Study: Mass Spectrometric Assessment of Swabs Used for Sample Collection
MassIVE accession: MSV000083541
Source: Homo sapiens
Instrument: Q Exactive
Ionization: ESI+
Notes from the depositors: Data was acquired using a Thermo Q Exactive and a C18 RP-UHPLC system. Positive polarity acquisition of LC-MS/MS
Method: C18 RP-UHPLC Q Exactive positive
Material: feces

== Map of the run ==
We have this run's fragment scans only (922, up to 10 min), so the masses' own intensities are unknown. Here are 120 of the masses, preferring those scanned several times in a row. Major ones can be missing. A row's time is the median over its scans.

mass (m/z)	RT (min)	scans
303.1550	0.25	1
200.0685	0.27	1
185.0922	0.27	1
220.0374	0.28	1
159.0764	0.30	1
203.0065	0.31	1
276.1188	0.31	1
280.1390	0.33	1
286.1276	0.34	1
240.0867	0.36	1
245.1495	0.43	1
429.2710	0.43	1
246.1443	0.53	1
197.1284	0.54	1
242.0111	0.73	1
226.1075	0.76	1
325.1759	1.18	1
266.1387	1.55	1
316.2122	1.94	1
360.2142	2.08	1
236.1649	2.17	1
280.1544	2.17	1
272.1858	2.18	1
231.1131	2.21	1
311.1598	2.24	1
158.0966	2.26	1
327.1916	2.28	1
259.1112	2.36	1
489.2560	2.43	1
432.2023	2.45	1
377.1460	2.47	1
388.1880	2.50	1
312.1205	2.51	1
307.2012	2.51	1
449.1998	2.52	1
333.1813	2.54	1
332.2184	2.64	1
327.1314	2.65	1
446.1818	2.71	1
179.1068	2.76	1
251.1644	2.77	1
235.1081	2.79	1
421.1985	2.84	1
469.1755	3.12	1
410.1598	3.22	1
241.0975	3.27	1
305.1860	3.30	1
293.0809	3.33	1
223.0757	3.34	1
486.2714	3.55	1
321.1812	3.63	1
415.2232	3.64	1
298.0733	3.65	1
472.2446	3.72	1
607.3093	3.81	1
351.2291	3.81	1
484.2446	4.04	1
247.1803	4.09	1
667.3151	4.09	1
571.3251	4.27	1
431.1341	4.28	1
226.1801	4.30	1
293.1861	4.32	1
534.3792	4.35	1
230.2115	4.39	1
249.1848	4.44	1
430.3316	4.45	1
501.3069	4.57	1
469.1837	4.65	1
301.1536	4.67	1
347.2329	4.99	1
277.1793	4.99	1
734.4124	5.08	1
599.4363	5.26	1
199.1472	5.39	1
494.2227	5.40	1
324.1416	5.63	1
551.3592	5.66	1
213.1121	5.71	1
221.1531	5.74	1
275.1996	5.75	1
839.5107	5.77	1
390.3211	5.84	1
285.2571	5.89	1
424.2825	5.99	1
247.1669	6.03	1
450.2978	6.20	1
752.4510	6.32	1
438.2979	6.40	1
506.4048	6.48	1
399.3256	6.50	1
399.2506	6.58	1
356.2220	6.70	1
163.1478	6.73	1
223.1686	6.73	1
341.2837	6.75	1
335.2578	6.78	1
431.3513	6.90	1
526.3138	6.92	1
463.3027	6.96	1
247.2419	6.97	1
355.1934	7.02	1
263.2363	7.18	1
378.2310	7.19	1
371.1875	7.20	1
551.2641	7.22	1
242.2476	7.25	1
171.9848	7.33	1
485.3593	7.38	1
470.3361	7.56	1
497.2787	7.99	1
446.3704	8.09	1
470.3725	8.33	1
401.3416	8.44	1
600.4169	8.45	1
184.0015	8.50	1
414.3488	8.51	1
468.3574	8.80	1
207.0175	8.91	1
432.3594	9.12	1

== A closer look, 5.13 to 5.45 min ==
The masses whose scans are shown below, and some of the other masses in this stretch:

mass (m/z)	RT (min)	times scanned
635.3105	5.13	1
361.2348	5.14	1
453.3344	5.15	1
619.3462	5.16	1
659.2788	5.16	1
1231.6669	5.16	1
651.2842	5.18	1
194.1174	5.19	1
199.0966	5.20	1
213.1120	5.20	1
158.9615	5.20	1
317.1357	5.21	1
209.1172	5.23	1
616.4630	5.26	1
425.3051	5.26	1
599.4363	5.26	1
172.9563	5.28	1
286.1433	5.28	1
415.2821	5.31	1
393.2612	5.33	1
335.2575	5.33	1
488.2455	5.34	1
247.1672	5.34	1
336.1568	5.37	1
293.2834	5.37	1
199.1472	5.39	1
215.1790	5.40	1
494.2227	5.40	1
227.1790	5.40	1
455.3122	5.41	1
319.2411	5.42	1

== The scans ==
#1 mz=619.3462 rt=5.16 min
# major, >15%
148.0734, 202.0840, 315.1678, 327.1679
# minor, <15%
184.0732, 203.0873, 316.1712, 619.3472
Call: Likely Stercobilinogen, CCC1C(=O)NC(Cc2[nH]c(Cc3[nH]c(CC4NC(=O)C(C)C4CC)c(C)c3CCC(=O)O)c(CCC(=O)O)c2C)C1C (C33H48N4O6, [M+Na]+). Estimated probability 0.77.
Candidates for C33H48N4O6 [M+Na]+, with the chance of each:
  77% Stercobilinogen, CCC1C(=O)NC(Cc2[nH]c(Cc3[nH]c(CC4NC(=O)C(C)C4CC)c(C)c3CCC(=O)O)c(CCC(=O)O)c2C)C1C
  23% none of these
Annotated peaks:
  619.3472 precursor
  202.0840 C10H13NNaO2+
  148.0734 C7H11NNaO+

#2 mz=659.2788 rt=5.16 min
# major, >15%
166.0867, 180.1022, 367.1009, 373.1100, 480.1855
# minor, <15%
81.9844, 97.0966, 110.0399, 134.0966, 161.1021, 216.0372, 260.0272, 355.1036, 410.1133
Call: Ranked ion formulas (unconfirmed): C26H48N2O15P+ 0.09. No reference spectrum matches.

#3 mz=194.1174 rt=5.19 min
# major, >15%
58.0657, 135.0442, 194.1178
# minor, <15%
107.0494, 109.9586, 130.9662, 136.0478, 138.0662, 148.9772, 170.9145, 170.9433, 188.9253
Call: Best ion formula, uncertain: C11H16NO2+. May be an in-source fragment. Estimated probability 0.60.
Annotated peaks:
  194.1178 precursor
  135.0442 C8H7O2+ (loss of C3H9N)
  107.0494 C7H7O+ (loss of C4H9NO)
  58.0657 C3H8N+ (loss of C8H8O2)

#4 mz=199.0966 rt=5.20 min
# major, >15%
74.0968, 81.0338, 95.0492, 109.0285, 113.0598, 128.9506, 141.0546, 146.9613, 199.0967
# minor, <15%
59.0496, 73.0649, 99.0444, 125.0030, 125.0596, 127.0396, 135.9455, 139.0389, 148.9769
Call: Best ion formula, uncertain: C10H15O4+. Estimated probability 0.70.
Candidates for C10H14O4 [M+H]+, with the chance of each:
  17% 2-[5-(methoxymethyl)furan-2-yl]-1,3-dioxane, COCc1ccc(C2OCCCO2)o1
  83% none of these
Annotated peaks:
  199.0967 precursor
  141.0546 C7H9O3+ (loss of C3H6O)
  139.0389 C7H7O3+ (loss of C3H8O)
  127.0396 C6H7O3+ (loss of C4H8O)
  125.0596 C7H9O2+ (loss of C3H6O2)
  113.0598 C6H9O2+ (loss of C4H6O2)
  109.0285 C6H5O2+ (loss of C4H10O2)
  99.0444 C5H7O2+ (loss of C5H8O2)
  95.0492 C6H7O+ (loss of C4H8O3)
  81.0338 C5H5O+ (loss of C5H10O3)
  73.0649 C4H9O+ (loss of C6H6O3)
  59.0496 C3H7O+ (loss of C7H8O3)

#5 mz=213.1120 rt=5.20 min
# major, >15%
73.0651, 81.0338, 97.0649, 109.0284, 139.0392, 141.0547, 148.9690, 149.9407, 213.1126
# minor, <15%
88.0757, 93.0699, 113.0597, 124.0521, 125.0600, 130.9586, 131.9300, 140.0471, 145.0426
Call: Ion C11H17O4+, likely [M+H]+ of C11H16O4; structure open. Estimated probability 0.82.
Annotated peaks:
  213.1126 precursor
  141.0547 C7H9O3+ (loss of C4H8O)
  140.0471 C7H8O3+•
  139.0392 C7H7O3+ (loss of C4H10O)
  125.0600 C7H9O2+ (loss of C4H8O2)
  124.0521 C7H8O2+•
  113.0597 C6H9O2+ (loss of C5H8O2)
  109.0284 C6H5O2+ (loss of C5H12O2)
  97.0649 C6H9O+ (loss of C5H8O3)
  93.0699 C7H9+ (loss of C4H8O4)
  81.0338 C5H5O+ (loss of C6H12O3)
  73.0651 C4H9O+ (loss of C7H8O3)

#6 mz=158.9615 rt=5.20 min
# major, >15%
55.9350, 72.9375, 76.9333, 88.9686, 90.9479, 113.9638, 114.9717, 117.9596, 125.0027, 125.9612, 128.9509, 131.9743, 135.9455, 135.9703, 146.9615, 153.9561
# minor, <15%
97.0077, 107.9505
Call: Likely salt cluster ion. Estimated probability 0.80.

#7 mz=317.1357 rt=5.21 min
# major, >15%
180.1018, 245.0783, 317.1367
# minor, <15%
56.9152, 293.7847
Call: Ion formula C16H22NaO5+; adduct and structure open. This scan alone may not settle the call.

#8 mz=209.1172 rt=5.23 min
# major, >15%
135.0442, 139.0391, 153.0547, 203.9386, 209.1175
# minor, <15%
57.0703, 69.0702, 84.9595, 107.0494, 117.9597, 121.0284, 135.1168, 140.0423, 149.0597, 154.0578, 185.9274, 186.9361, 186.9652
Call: Ion C12H17O3+, likely [M+H]+ of C12H16O3; structure open. Estimated probability 0.70.
Annotated peaks:
  209.1175 precursor
  153.0547 C8H9O3+ (loss of C4H8)
  139.0391 C7H7O3+ (loss of C5H10)
  135.0442 C8H7O2+ (loss of C4H10O)
  121.0284 C7H5O2+ (loss of C5H12O)
  57.0703 C4H9+ (loss of C8H8O3)

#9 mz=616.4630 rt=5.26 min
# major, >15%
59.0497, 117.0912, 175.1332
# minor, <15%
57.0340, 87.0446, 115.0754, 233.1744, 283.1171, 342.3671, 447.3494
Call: Likely PPG (10), CC(O)COC(C)COC(C)COC(C)COC(C)COC(C)COC(C)COC(C)COC(C)COC(C)CO (C30H62O11, [M+NH4]+). Estimated probability 0.81. Class: Organooxygen compounds.
Candidates for C30H62O11 [M+NH4]+, with the chance of each:
  81% PPG (10), CC(O)COC(C)COC(C)COC(C)COC(C)COC(C)COC(C)COC(C)COC(C)COC(C)CO
  6% CC(O)COC(C)COC(C)COC(C)COC(C)COCC(C)OCC(C)OCC(C)OCC(C)OCC(C)O
  13% none of these
Annotated peaks:
  233.1744 C12H25O4+
  175.1332 C9H19O3+
  117.0912 C6H13O2+
  115.0754 C6H11O2+
  59.0497 C3H7O+
  57.0340 C3H5O+

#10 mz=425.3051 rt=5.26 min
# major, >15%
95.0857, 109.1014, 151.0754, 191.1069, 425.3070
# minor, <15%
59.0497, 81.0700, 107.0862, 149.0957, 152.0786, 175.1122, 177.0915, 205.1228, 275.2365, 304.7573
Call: Ion formula C28H41O3+; adduct and structure open. Estimated probability 0.98.
Annotated peaks:
  425.3070 precursor
  275.2365 C19H31O+ (loss of C9H10O2)
  205.1228 C13H17O2+
  191.1069 C12H15O2+
  177.0915 C11H13O2+
  175.1122 C12H15O+
  151.0754 C9H11O2+
  149.0957 C10H13O+
  109.1014 C8H13+
  95.0857 C7H11+
  81.0700 C6H9+
  59.0497 C3H7O+

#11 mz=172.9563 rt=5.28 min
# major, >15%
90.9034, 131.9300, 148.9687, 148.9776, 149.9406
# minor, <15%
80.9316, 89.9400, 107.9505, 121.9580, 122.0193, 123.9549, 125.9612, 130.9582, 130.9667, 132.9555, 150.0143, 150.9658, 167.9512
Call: Likely inorganic or metal-containing ion. Estimated probability 0.80.

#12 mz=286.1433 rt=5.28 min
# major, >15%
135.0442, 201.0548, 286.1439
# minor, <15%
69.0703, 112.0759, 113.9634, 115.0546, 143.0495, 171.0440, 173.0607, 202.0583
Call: Putatively Piperine (C17H19NO3, [M+H]+): O=C(C=CC=Cc1ccc2c(c1)OCO2)N1CCCCC1. Belongs to Alkaloids and derivatives.
Annotated peaks:
  286.1439 precursor
  201.0548 C12H9O3+ (piece *C(=O)C=CC=Cc1ccc2c(c1)OCO2)
  173.0607 C11H9O2+ (piece *C=CC=Cc1ccc2c(c1)OCO2)
  171.0440 C11H7O2+ (loss of C6H13NO)
  143.0495 C10H7O+ (loss of C7H13NO2)
  135.0442 C8H7O2+ (loss of C9H13NO)
  115.0546 C9H7+ (loss of C8H13NO3)
  112.0759 C6H10NO+ (piece *C(=O)N1CCCCC1)

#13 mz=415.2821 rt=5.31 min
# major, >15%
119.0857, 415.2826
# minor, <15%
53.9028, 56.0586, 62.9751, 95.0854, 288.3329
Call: Best ion formula, uncertain: C24H40NaO4+. Estimated probability 0.75.
Annotated peaks:
  415.2826 precursor
  119.0857 C9H11+
  95.0854 C7H11+

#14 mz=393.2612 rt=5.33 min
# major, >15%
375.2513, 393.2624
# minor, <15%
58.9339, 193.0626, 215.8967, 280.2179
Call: Best ion formula, uncertain: C21H38NaO5+. Estimated probability 0.88.
Annotated peaks:
  393.2624 precursor
  375.2513 C21H36NaO4+ (loss of H2O)

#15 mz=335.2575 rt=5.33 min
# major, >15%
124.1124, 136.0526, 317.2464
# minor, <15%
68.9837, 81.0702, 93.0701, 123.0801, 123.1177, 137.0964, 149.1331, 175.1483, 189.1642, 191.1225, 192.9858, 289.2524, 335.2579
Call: Best ion formula, uncertain: C21H35O3+. Estimated probability 0.70.
Candidates for C21H36O4 [M+H-H2O]+, with the chance of each:
  13% 5-(7-carboxyheptyl)-2-hexylcyclohex-3-ene-1-carboxylic acid, CCCCCCC1C=CC(CCCCCCCC(=O)O)CC1C(=O)O
  87% none of these
Annotated peaks:
  335.2579 precursor
  289.2524 C20H33O+ (loss of CH2O2)
  189.1642 C14H21+ (loss of C7H14O3)
  175.1483 C13H19+ (loss of C8H16O3)
  149.1331 C11H17+ (loss of C10H18O3)
  137.0964 C9H13O+ (loss of C12H22O2)
  136.0526 C8H8O2+•
  123.1177 C9H15+
  123.0801 C8H11O+
  93.0701 C7H9+
  81.0702 C6H9+

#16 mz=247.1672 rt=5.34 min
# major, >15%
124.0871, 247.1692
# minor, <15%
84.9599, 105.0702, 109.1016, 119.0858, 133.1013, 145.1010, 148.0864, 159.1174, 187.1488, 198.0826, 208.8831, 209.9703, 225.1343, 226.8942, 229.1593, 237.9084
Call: Best ion formula, uncertain: C16H23O2+.

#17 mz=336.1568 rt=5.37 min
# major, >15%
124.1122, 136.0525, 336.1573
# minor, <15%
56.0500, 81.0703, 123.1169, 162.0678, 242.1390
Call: Best ion formula, uncertain: C15H27ClNO5+. Estimated probability 0.50.
Candidates for C15H26ClNO5 [M+H]+, with the chance of each:
  15% CC1(C)CC(OC(=O)CCC(=O)O)CC(C)(C)N1OCCCl (in silico)
  85% none of these
Annotated peaks:
  336.1573 precursor
  242.1390 C12H20NO4+ (loss of C3H7ClO)
  136.0525 C5H11ClNO+
  124.1122 C8H14N+
  123.1169 C9H15+
  81.0703 C6H9+

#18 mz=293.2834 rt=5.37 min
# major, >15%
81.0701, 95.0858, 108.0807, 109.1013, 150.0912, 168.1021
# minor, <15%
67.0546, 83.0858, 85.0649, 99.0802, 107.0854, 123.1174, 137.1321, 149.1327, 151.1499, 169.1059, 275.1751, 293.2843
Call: Low-mass fragments fit 123.1174 C9H15+, 109.1013 C8H13+, 95.0858 C7H11+, 85.0649 C5H9O+, 83.0858 C6H11+, 81.0701 C6H9+. No formula scored well. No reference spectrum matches.

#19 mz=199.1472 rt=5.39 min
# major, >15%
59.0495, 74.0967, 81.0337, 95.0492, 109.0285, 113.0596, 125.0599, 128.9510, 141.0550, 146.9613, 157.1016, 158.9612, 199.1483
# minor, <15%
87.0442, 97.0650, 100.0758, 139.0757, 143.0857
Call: Best ion formula, uncertain: C15H19+. The call may need more than this one scan. Some main peaks are unassigned, so the spectrum may be mixed.

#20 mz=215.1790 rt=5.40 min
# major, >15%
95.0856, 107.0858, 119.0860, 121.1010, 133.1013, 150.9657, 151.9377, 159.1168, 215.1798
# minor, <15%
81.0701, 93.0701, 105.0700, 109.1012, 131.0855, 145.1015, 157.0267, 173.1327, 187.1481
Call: Ion formula C16H23+; adduct and structure open. Estimated probability 1.00.
Annotated peaks:
  215.1798 precursor
  187.1481 C14H19+ (loss of C2H4)
  173.1327 C13H17+ (loss of C3H6)
  159.1168 C12H15+ (loss of C4H8)
  145.1015 C11H13+ (loss of C5H10)
  133.1013 C10H13+ (loss of C6H10)
  131.0855 C10H11+ (loss of C6H12)
  121.1010 C9H13+ (loss of C7H10)
  119.0860 C9H11+ (loss of C7H12)
  109.1012 C8H13+ (loss of C8H10)
  107.0858 C8H11+ (loss of C8H12)
  105.0700 C8H9+ (loss of C8H14)
  95.0856 C7H11+ (loss of C9H12)
  93.0701 C7H9+ (loss of C9H14)
  81.0701 C6H9+ (loss of C10H14)

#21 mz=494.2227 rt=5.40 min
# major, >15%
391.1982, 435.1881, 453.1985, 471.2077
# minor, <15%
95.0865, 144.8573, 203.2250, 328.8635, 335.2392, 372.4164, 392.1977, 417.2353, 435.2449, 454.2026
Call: Ranked ion formulas (unconfirmed): C21H36NO12+ 0.40. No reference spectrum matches.

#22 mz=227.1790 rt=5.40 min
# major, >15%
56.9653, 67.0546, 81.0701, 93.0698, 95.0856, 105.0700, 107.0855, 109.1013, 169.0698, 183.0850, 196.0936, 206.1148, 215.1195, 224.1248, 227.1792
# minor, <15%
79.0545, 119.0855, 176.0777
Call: Low-mass fragments fit 119.0855 C9H11+, 109.1013 C8H13+, 107.0855 C8H11+, 105.0700 C8H9+, 95.0856 C7H11+, 93.0698 C7H9+, 81.0701 C6H9+, 79.0545 C6H7+, 67.0546 C5H7+. No formula scored well. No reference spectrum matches.

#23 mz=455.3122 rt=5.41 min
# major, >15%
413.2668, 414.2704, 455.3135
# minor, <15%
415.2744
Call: Best ion formula, uncertain: C27H44NaO4+. Estimated probability 0.58.
Candidates for C27H44O4 [M+Na]+, with the chance of each:
  29% 1-O-hexadecyl 2-O-propan-2-yl benzene-1,2-dicarboxylate, CCCCCCCCCCCCCCCCOC(=O)c1ccccc1C(=O)OC(C)C
  71% none of these
Annotated peaks:
  455.3135 precursor
  413.2668 C24H38NaO4+ (loss of C3H6)

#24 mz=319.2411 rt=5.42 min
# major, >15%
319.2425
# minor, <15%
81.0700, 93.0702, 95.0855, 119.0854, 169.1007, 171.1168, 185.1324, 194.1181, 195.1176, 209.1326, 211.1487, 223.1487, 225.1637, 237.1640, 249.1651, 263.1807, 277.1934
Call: Ion formula C24H31+; adduct and structure open. Estimated probability 0.90.
Annotated peaks:
  319.2425 precursor
  263.1807 C20H23+ (loss of C4H8)
  249.1651 C19H21+ (loss of C5H10)
  237.1640 C18H21+ (loss of C6H10)
  225.1637 C17H21+ (loss of C7H10)
  223.1487 C17H19+ (loss of C7H12)
  211.1487 C16H19+ (loss of C8H12)
  209.1326 C16H17+ (loss of C8H14)
  195.1176 C15H15+ (loss of C9H16)
  185.1324 C14H17+ (loss of C10H14)
  171.1168 C13H15+ (loss of C11H16)
  169.1007 C13H13+ (loss of C11H18)
  119.0854 C9H11+
  95.0855 C7H11+
  93.0702 C7H9+
  81.0700 C6H9+

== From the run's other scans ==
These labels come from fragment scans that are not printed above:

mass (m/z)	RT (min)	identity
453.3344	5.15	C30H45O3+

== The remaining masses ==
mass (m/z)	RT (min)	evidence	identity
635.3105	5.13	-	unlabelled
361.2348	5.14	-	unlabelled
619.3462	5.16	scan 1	likely Stercobilinogen, C33H48N4O6 [M+Na]+
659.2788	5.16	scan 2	unlabelled
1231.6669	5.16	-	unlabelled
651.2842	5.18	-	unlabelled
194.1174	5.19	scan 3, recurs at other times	tentatively C11H16NO2+ (perhaps background, or a peak's tail)
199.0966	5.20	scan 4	tentatively C10H15O4+
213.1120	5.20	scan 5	probably C11H16O4 [M+H]+
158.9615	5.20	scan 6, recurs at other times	probably a salt cluster ion (perhaps background, or a peak's tail)
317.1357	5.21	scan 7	probably C16H22NaO5+
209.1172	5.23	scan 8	probably C12H16O3 [M+H]+
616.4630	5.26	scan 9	likely PPG (10), C30H62O11 [M+NH4]+, usually a lab contaminant
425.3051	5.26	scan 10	C28H41O3+
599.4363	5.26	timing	probably [M+H]+ of the molecule that gives 616.4630 (likely PPG (10)), usually a lab contaminant
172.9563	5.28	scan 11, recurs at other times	probably an inorganic or metal-containing ion (perhaps background, or a peak's tail)
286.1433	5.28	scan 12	putatively Piperine, C17H19NO3 [M+H]+
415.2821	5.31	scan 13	tentatively C24H40NaO4+
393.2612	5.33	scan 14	tentatively C21H38NaO5+
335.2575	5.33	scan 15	tentatively C21H35O3+
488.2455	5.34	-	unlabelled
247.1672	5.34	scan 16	tentatively C16H23O2+
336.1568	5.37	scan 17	tentatively C15H27ClNO5+
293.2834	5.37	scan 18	unlabelled
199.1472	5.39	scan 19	tentatively C15H19+ (the spectrum may be mixed)
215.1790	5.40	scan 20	C16H23+
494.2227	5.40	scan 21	unlabelled
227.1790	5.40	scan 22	unlabelled
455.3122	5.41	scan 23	tentatively C27H44NaO4+
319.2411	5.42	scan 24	C24H31+

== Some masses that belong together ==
- At 5.26 min, 2 masses probably come from one molecule, likely PPG (10) (C30H62O11), usually a lab contaminant: 616.4630 [M+NH4]+ and 599.4363 [M+H]+.